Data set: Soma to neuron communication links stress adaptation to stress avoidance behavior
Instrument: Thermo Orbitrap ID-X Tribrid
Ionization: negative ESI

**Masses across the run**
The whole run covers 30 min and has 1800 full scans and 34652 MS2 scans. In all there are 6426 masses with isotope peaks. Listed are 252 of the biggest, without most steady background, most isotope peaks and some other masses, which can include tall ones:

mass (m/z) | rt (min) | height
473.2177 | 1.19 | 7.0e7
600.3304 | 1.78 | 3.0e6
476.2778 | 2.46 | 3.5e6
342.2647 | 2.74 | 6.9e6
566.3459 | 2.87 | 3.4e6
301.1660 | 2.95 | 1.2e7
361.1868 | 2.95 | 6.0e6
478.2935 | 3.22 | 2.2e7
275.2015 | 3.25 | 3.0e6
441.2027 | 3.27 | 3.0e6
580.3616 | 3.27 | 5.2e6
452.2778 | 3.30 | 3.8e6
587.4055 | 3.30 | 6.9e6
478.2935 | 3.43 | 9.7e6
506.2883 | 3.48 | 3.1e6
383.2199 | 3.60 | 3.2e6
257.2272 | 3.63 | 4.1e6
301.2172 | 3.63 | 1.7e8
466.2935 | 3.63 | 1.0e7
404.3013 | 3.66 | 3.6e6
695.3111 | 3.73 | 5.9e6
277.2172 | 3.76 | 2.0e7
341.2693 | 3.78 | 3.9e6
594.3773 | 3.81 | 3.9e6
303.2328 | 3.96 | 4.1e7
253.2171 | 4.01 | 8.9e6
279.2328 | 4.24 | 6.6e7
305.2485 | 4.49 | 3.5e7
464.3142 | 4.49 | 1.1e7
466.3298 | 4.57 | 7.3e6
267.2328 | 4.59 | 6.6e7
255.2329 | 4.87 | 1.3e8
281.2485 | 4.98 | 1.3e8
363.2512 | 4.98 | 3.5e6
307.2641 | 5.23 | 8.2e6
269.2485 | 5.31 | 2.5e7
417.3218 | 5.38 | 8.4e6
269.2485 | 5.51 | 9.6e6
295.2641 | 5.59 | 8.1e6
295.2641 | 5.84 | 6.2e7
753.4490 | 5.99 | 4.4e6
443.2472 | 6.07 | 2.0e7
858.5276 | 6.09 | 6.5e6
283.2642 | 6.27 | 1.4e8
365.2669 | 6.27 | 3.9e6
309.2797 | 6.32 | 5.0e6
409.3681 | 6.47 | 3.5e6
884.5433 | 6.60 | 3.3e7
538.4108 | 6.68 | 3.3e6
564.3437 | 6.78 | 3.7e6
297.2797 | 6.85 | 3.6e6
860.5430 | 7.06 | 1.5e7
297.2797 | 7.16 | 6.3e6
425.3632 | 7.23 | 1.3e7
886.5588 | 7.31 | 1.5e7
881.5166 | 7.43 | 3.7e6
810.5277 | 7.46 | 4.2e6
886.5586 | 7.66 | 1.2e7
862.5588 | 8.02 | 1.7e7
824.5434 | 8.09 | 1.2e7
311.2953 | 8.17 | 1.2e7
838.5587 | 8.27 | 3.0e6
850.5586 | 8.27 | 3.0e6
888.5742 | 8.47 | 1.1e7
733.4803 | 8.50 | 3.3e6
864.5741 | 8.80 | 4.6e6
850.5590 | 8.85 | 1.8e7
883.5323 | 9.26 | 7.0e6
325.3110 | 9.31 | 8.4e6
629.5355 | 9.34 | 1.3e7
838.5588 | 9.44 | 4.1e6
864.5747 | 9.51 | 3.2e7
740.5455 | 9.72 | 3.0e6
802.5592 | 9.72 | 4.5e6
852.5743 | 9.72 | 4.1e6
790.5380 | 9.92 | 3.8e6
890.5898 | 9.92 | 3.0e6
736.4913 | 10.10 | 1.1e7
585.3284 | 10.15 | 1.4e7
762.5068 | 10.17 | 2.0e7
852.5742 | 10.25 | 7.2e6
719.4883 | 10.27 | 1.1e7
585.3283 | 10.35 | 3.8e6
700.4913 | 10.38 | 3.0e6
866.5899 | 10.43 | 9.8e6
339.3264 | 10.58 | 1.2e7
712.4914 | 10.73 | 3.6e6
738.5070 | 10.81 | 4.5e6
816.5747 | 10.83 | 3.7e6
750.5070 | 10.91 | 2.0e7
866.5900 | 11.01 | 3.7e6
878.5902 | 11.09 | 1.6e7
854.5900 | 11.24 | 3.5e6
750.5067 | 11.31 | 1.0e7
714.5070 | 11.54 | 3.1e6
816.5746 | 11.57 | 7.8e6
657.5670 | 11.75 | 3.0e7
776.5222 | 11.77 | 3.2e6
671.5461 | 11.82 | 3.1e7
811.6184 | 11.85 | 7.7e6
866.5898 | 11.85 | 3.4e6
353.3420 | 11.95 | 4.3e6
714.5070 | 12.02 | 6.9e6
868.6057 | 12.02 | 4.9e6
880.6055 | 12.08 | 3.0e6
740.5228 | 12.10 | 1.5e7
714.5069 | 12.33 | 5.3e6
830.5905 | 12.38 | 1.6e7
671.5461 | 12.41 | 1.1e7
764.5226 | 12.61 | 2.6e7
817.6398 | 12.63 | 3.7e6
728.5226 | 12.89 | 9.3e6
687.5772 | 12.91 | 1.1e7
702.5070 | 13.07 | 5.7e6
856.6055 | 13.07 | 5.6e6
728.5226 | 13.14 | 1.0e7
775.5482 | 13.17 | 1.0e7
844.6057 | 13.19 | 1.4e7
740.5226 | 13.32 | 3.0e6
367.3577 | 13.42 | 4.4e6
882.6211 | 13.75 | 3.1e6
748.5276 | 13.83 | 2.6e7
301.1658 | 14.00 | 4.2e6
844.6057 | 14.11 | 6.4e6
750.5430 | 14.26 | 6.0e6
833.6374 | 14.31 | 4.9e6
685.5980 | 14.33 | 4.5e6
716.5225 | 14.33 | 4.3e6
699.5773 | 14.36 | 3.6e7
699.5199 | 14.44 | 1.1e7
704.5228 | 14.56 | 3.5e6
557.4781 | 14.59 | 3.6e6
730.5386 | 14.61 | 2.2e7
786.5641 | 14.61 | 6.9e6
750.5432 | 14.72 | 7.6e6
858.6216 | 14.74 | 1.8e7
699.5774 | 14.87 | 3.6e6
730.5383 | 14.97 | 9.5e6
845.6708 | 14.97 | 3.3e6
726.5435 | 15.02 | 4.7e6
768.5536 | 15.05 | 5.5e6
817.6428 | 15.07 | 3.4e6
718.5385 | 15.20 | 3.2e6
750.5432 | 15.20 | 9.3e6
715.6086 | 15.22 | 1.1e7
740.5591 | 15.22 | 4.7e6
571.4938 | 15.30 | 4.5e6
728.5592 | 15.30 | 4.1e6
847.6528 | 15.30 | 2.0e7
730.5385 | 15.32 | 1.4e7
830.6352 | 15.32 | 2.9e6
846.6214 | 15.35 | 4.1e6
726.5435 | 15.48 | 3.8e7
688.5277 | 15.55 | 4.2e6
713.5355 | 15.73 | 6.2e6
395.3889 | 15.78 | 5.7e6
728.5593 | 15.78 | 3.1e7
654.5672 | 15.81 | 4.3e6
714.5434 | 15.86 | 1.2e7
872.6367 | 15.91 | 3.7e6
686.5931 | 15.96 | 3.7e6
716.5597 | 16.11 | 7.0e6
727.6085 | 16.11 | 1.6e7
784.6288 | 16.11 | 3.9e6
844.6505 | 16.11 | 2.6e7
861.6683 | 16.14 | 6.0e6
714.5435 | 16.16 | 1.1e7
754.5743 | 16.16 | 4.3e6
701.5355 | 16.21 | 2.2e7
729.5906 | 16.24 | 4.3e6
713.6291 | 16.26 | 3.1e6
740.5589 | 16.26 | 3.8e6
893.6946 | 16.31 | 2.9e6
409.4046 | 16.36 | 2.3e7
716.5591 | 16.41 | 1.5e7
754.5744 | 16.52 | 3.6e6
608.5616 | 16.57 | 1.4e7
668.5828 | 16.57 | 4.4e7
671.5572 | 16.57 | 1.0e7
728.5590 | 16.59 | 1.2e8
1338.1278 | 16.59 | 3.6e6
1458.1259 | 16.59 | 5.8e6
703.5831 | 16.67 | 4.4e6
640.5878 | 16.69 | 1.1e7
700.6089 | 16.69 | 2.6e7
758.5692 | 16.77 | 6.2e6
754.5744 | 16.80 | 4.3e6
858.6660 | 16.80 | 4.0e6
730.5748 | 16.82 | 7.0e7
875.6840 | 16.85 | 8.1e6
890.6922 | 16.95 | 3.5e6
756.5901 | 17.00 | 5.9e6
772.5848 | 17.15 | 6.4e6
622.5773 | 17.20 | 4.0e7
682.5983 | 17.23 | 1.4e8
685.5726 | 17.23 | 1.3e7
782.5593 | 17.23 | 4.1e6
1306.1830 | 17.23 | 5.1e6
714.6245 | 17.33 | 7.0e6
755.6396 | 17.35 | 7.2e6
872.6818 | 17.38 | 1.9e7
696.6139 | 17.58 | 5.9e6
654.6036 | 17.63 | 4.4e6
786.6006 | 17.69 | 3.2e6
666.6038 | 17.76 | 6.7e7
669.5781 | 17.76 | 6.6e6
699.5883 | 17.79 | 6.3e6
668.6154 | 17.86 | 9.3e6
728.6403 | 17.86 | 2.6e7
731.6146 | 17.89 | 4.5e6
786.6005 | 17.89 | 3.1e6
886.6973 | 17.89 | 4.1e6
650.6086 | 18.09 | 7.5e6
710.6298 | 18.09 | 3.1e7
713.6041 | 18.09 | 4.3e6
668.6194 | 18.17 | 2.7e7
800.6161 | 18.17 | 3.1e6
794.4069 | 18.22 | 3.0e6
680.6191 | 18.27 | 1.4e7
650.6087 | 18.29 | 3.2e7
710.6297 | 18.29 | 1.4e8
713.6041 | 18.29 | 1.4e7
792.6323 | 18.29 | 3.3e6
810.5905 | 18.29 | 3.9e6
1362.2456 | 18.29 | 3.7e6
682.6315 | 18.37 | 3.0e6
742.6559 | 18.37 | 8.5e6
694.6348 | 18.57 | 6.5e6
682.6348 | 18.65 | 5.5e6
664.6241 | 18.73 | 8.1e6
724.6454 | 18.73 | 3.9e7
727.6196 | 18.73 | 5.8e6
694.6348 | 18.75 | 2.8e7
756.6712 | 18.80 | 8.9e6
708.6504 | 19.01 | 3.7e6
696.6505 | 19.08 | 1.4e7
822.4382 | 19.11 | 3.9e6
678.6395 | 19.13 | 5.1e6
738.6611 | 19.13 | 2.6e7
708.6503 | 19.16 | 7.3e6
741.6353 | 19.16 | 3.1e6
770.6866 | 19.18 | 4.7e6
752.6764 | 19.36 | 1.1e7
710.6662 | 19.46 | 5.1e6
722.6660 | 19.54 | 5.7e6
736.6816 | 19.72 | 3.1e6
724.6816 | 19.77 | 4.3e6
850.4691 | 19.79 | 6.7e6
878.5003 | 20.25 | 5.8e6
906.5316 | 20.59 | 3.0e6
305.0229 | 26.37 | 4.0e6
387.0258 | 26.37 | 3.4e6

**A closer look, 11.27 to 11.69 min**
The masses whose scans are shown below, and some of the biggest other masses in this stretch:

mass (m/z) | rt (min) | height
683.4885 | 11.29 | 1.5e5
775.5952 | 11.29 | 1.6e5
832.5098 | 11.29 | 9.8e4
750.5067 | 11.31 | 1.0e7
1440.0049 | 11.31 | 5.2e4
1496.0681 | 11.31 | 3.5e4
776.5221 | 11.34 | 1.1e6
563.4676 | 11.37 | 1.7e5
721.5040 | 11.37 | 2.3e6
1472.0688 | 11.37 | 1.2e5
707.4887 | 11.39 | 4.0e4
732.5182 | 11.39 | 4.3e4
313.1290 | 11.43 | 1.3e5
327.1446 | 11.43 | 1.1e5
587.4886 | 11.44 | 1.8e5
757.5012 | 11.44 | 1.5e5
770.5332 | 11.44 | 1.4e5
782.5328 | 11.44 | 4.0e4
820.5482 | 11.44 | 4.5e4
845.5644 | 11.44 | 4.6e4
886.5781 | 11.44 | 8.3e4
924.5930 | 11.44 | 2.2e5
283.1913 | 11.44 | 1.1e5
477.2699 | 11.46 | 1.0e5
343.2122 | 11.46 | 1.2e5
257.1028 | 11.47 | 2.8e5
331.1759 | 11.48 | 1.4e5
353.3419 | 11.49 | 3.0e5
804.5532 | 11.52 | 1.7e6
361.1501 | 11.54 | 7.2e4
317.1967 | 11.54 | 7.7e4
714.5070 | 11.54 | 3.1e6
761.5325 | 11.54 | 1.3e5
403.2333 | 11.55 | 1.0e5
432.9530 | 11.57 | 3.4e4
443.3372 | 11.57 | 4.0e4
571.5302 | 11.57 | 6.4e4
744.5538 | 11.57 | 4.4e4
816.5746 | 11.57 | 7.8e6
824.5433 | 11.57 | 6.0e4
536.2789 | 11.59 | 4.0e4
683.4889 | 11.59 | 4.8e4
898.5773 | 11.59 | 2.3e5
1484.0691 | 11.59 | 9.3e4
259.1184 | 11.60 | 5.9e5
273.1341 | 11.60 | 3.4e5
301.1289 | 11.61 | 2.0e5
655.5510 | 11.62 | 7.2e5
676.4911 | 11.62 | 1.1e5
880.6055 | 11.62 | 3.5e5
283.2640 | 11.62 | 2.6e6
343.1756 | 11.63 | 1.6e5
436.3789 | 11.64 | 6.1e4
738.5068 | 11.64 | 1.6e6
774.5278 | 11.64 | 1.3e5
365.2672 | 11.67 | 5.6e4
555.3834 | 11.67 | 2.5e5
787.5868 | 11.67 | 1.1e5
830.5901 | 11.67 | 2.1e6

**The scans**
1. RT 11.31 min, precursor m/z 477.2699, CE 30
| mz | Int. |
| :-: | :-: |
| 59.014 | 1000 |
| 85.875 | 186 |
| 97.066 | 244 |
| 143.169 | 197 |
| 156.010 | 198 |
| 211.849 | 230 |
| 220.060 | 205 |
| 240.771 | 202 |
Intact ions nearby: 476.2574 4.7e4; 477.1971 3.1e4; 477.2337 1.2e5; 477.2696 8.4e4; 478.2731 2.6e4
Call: Best ion formula, uncertain: C23H41O10-. This ion alone may not settle the call. The spectrum may be mixed.
Peak formulas, by exact mass: m/z 59.014 C2H3O2-; m/z 97.066 C6H9O-

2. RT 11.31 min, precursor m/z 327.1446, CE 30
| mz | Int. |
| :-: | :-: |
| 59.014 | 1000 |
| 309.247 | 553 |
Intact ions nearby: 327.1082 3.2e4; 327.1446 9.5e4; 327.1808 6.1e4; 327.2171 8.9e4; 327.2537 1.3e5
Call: Best ion formula, uncertain: C16H23O7-. A better scan would help confirm this. The spectrum may be mixed.
Peak formulas, by exact mass: m/z 59.014 C2H3O2-

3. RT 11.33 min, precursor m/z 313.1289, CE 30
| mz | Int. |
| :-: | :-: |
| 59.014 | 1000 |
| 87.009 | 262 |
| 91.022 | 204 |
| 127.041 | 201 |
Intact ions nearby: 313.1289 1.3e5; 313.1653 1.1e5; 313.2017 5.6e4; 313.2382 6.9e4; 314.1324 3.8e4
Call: Best ion formula, uncertain: C15H21O7-. A better scan would help confirm this. The spectrum may be mixed.
Peak formulas, by exact mass: m/z 59.014 C2H3O2-; m/z 87.009 C3H3O3-

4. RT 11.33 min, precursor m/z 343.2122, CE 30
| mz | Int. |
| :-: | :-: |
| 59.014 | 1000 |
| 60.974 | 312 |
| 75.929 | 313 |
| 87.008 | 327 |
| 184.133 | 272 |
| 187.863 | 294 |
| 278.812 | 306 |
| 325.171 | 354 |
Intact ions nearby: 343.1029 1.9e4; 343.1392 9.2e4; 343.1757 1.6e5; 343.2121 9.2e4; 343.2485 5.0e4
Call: Best ion formula, uncertain: C18H31O6-. Much of the strong signal is not assigned to this ion. The spectrum may be mixed.

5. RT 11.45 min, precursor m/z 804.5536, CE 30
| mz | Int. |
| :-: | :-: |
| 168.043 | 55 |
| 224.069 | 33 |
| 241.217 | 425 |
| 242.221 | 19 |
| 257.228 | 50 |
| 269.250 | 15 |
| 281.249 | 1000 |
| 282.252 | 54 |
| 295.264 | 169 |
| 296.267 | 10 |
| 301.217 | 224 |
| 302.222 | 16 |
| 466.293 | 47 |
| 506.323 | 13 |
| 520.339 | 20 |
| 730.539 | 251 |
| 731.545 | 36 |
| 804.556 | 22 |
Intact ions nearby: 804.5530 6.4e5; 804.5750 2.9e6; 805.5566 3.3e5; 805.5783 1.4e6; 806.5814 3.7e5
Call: C46H79NO8P-; most likely C46H80NO8P as [M-H]-. No structure assigned. Class: Glycerophospholipids.
Peak formulas, by exact mass: m/z 168.043 C4H11NO4P-; m/z 241.217 C15H29O2-; m/z 257.228 C19H29-; m/z 281.249 C18H33O2-; m/z 295.264 C19H35O2-; m/z 301.217 C20H29O2-; m/z 466.293 C22H45NO7P-; m/z 804.556 C46H79NO8P- precursor

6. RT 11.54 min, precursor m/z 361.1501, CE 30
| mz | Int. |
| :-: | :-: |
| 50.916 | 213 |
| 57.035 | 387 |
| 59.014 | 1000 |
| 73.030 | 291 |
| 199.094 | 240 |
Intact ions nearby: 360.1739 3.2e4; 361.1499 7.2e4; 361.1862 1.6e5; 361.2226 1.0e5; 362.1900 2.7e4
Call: Composition C16H25O9-; not identified further.
Peak formulas, by exact mass: m/z 57.035 C3H5O-; m/z 59.014 C2H3O2-; m/z 73.030 C3H5O2-

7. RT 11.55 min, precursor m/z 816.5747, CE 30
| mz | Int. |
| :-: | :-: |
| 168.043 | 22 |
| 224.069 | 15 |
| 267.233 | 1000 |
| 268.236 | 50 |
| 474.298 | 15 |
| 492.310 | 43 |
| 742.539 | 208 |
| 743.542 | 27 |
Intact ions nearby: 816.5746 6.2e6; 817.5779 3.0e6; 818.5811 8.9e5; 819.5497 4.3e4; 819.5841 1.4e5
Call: Fragments are those of a phosphatidylcholine. Mass fits PC 17:1_17:1, C42H80NO8P, as [M+CH3COO]-.
Peak formulas, by exact mass: m/z 267.233 C17H31O2-; m/z 492.310 C24H47NO7P-; m/z 742.539 C41H77NO8P-

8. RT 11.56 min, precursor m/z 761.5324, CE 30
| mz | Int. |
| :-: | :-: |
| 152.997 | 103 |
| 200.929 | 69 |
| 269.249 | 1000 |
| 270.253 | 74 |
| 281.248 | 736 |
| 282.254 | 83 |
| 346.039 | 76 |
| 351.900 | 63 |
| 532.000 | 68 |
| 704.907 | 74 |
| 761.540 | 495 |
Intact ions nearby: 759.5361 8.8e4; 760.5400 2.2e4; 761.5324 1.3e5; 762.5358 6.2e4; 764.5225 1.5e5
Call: [M-H]- of PG 17:0_18:1, C41H79O10P (rule-based lipid annotation). Double-bond positions are not determined.
Peak formulas, by exact mass: m/z 269.249 C17H33O2-; m/z 281.248 C18H33O2-; m/z 761.540 C41H78O10P- precursor

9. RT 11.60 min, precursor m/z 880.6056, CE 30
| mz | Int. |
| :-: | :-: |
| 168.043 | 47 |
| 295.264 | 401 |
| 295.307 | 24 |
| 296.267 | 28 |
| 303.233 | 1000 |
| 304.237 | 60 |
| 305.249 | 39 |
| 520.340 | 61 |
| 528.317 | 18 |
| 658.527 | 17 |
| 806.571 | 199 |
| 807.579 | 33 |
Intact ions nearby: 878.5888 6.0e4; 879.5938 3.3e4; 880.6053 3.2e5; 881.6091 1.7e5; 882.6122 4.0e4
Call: The fragments point to phosphatidylcholine: PC 19:1_20:4, C47H84NO8P, [M+CH3COO]-.
Peak formulas, by exact mass: m/z 168.043 C4H11NO4P-; m/z 295.264 C19H35O2-; m/z 303.233 C20H31O2-; m/z 520.340 C26H51NO7P-; m/z 806.571 C46H81NO8P-

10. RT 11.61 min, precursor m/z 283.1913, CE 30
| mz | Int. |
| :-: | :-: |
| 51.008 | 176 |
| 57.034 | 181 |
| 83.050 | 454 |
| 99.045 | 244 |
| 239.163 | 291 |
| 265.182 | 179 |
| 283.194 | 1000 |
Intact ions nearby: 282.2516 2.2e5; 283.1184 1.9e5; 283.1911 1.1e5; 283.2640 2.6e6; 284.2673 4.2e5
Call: Composition C16H27O4-; not identified further.
Peak formulas, by exact mass: m/z 57.034 C3H5O-; m/z 83.050 C5H7O-; m/z 99.045 C5H7O2-; m/z 265.182 C16H25O3-; m/z 283.194 C16H27O4- precursor

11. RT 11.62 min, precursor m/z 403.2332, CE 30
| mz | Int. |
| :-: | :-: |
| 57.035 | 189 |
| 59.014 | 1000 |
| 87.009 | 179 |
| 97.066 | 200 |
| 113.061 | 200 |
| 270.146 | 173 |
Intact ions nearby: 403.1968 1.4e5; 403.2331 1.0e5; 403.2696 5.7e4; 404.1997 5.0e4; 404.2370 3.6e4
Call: Composition C20H35O8-; not identified further.
Peak formulas, by exact mass: m/z 57.035 C3H5O-; m/z 59.014 C2H3O2-; m/z 87.009 C3H3O3-; m/z 97.066 C6H9O-; m/z 113.061 C6H9O2-; m/z 270.146 C14H22O5-•

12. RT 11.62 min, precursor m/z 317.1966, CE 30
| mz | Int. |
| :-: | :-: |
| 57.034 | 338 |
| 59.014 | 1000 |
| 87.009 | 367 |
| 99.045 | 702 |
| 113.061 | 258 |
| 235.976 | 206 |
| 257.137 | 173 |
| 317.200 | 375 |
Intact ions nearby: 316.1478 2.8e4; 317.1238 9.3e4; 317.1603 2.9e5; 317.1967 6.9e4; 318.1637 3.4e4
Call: Composition C16H29O6-; not identified further.
Peak formulas, by exact mass: m/z 57.034 C3H5O-; m/z 59.014 C2H3O2-; m/z 87.009 C3H3O3-; m/z 99.045 C5H7O2-; m/z 113.061 C6H9O2-; m/z 317.200 C16H29O6- precursor

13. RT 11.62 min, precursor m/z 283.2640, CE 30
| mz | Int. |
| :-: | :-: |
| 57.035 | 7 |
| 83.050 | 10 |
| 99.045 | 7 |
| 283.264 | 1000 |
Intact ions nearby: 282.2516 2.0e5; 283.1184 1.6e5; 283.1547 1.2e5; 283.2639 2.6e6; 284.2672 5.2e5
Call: Composition C18H35O2-; not identified further. May be an in-source fragment.
Peak formulas, by exact mass: m/z 57.035 C3H5O-; m/z 83.050 C5H7O-; m/z 99.045 C5H7O2-; m/z 283.264 C18H35O2- precursor

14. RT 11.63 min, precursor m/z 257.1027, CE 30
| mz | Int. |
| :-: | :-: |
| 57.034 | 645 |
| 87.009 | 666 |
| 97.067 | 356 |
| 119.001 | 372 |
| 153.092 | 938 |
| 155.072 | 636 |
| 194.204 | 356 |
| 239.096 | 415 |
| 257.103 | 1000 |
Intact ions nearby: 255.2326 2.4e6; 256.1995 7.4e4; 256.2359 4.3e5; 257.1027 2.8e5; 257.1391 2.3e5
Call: Composition C12H17O6-; not identified further.
Peak formulas, by exact mass: m/z 57.034 C3H5O-; m/z 87.009 C3H3O3-; m/z 97.067 C6H9O-; m/z 153.092 C9H13O2-; m/z 155.072 C8H11O3-; m/z 257.103 C12H17O6- precursor

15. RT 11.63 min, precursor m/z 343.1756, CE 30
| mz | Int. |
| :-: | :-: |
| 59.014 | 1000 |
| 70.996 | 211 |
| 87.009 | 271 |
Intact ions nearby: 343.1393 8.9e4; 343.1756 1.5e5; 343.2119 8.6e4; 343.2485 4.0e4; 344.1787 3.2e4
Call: Composition C17H27O7-; not identified further.
Peak formulas, by exact mass: m/z 59.014 C2H3O2-; m/z 87.009 C3H3O3-

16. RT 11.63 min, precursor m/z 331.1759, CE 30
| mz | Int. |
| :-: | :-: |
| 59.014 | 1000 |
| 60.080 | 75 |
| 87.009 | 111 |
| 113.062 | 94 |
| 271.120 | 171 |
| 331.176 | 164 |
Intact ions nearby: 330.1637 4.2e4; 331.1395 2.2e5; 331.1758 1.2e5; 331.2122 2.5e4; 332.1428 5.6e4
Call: Composition C16H27O7-; not identified further.
Peak formulas, by exact mass: m/z 59.014 C2H3O2-; m/z 87.009 C3H3O3-; m/z 113.062 C6H9O2-; m/z 331.176 C16H27O7- precursor

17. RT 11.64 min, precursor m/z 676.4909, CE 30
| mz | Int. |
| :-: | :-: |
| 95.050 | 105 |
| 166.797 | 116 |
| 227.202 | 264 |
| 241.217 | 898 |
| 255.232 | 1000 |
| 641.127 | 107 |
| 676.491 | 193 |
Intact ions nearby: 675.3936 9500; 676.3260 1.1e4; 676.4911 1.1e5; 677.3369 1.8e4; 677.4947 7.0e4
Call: Composition C36H71NO8P-; not identified further. Class: Glycerophospholipids.
Peak formulas, by exact mass: m/z 95.050 C6H7O-; m/z 227.202 C14H27O2-; m/z 241.217 C15H29O2-; m/z 255.232 C16H31O2-; m/z 676.491 C36H71NO8P- precursor

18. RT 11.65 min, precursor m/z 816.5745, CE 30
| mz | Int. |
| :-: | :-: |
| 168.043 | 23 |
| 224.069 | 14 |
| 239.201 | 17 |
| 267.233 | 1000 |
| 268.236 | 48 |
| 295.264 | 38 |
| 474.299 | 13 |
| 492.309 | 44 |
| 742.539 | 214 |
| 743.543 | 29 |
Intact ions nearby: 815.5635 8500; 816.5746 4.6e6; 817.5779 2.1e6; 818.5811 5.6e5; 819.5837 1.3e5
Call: [M+CH3COO]- of PC 17:1_17:1, C42H80NO8P (rule-based lipid annotation).
Peak formulas, by exact mass: m/z 267.233 C17H31O2-; m/z 492.309 C24H47NO7P-; m/z 742.539 C41H77NO8P-

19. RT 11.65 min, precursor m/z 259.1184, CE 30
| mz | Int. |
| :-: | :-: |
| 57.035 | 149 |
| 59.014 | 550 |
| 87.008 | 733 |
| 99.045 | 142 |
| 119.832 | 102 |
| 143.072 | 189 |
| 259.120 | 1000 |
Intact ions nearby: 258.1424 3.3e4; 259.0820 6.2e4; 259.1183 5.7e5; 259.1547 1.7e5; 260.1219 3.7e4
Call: Composition C12H19O6-; not identified further.
Peak formulas, by exact mass: m/z 57.035 C3H5O-; m/z 59.014 C2H3O2-; m/z 87.008 C3H3O3-; m/z 99.045 C5H7O2-; m/z 143.072 C7H11O3-; m/z 259.120 C12H19O6- precursor

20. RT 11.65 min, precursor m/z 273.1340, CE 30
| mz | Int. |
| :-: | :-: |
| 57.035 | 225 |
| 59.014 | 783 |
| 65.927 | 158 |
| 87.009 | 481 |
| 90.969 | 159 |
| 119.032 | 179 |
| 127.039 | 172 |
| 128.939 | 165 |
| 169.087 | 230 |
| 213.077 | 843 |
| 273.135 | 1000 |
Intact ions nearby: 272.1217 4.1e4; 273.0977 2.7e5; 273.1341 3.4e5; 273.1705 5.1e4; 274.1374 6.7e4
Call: Composition C13H21O6-; not identified further.
Peak formulas, by exact mass: m/z 57.035 C3H5O-; m/z 59.014 C2H3O2-; m/z 87.009 C3H3O3-; m/z 169.087 C9H13O3-; m/z 213.077 C10H13O5-; m/z 273.135 C13H21O6- precursor

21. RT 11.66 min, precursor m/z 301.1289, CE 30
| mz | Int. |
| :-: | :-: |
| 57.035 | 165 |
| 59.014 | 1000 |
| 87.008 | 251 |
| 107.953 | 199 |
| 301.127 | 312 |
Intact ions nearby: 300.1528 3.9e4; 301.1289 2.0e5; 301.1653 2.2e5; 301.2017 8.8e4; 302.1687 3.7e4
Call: Composition C14H21O7-; not identified further.
Peak formulas, by exact mass: m/z 57.035 C3H5O-; m/z 59.014 C2H3O2-; m/z 87.008 C3H3O3-; m/z 301.127 C14H21O7- precursor

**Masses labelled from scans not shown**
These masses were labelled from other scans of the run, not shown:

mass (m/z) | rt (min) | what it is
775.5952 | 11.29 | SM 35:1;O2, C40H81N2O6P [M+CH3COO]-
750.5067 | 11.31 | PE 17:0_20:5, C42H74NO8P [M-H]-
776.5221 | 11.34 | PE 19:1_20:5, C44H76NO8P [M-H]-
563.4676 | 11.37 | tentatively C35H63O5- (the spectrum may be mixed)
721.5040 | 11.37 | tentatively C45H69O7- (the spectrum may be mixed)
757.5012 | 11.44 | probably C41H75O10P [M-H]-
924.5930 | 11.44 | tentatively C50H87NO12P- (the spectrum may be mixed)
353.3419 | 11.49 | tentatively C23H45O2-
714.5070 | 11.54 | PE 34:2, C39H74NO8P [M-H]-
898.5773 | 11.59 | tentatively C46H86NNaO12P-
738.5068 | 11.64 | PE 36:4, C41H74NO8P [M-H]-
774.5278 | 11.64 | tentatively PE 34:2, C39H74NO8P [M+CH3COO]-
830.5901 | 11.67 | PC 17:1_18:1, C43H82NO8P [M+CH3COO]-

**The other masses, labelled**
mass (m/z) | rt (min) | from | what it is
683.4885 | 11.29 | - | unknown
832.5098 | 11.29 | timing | probably [M-H+CH3COONa]- of the molecule that gives 750.5067 (PE 17:0_20:5)
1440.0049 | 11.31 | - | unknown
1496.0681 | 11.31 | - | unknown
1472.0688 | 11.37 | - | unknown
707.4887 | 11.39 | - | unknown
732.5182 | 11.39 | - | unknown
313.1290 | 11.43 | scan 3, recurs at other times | tentatively C15H21O7- (the spectrum may be mixed) (perhaps background, or a peak's tail)
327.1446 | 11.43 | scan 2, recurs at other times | tentatively C16H23O7- (the spectrum may be mixed) (perhaps background, or a peak's tail)
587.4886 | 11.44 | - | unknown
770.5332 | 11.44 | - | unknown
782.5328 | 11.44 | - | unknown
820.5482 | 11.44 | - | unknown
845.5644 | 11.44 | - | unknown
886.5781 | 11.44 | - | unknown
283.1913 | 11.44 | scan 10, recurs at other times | C16H27O4- (perhaps background, or a peak's tail)
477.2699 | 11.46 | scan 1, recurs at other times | tentatively C23H41O10- (the spectrum may be mixed) (perhaps background, or a peak's tail)
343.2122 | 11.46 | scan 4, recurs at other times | tentatively C18H31O6- (the spectrum may be mixed) (perhaps background, or a peak's tail)
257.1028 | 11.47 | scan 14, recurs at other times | C12H17O6- (perhaps background, or a peak's tail)
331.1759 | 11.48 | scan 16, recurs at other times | C16H27O7- (perhaps background, or a peak's tail)
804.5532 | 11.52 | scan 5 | probably C46H80NO8P [M-H]-
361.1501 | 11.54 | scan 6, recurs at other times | C16H25O9- (perhaps background, or a peak's tail)
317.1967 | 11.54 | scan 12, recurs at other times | C16H29O6- (perhaps background, or a peak's tail)
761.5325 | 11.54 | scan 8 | PG 17:0_18:1 or its isomer BMP, C41H79O10P [M-H]-
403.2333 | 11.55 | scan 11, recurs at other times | C20H35O8- (perhaps background, or a peak's tail)
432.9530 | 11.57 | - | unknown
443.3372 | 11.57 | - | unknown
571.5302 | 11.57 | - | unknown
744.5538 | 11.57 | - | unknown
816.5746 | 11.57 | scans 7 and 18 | PC 17:1_17:1, C42H80NO8P [M+CH3COO]-
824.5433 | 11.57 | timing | probably [M-H+HCOONa]- of the molecule that gives 816.5746 (PC 17:1_17:1)
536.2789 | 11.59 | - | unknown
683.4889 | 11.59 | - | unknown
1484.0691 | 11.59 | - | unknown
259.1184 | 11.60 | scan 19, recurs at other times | C12H19O6- (perhaps background, or a peak's tail)
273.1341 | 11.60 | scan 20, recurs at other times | C13H21O6- (perhaps background, or a peak's tail)
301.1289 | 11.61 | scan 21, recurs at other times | C14H21O7- (perhaps background, or a peak's tail)
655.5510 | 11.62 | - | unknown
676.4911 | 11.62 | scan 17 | C36H71NO8P-
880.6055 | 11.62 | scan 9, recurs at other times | PC 19:1_20:4, C47H84NO8P [M+CH3COO]- (perhaps background, or a peak's tail)
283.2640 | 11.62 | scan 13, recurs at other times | C18H35O2- (perhaps background, or a peak's tail)
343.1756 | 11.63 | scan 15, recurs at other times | C17H27O7- (perhaps background, or a peak's tail)
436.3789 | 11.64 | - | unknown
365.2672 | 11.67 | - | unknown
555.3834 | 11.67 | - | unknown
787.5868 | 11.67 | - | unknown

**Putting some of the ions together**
- At 11.31 min, 2 masses probably come from one molecule, PE 17:0_20:5 (C42H74NO8P): 750.5067 [M-H]- and 832.5098 [M-H+CH3COONa]-.
- At 11.57 min, 2 masses probably come from one molecule, PC 17:1_17:1 (C42H80NO8P): 816.5746 [M+CH3COO]- and 824.5433 [M-H+HCOONa]-.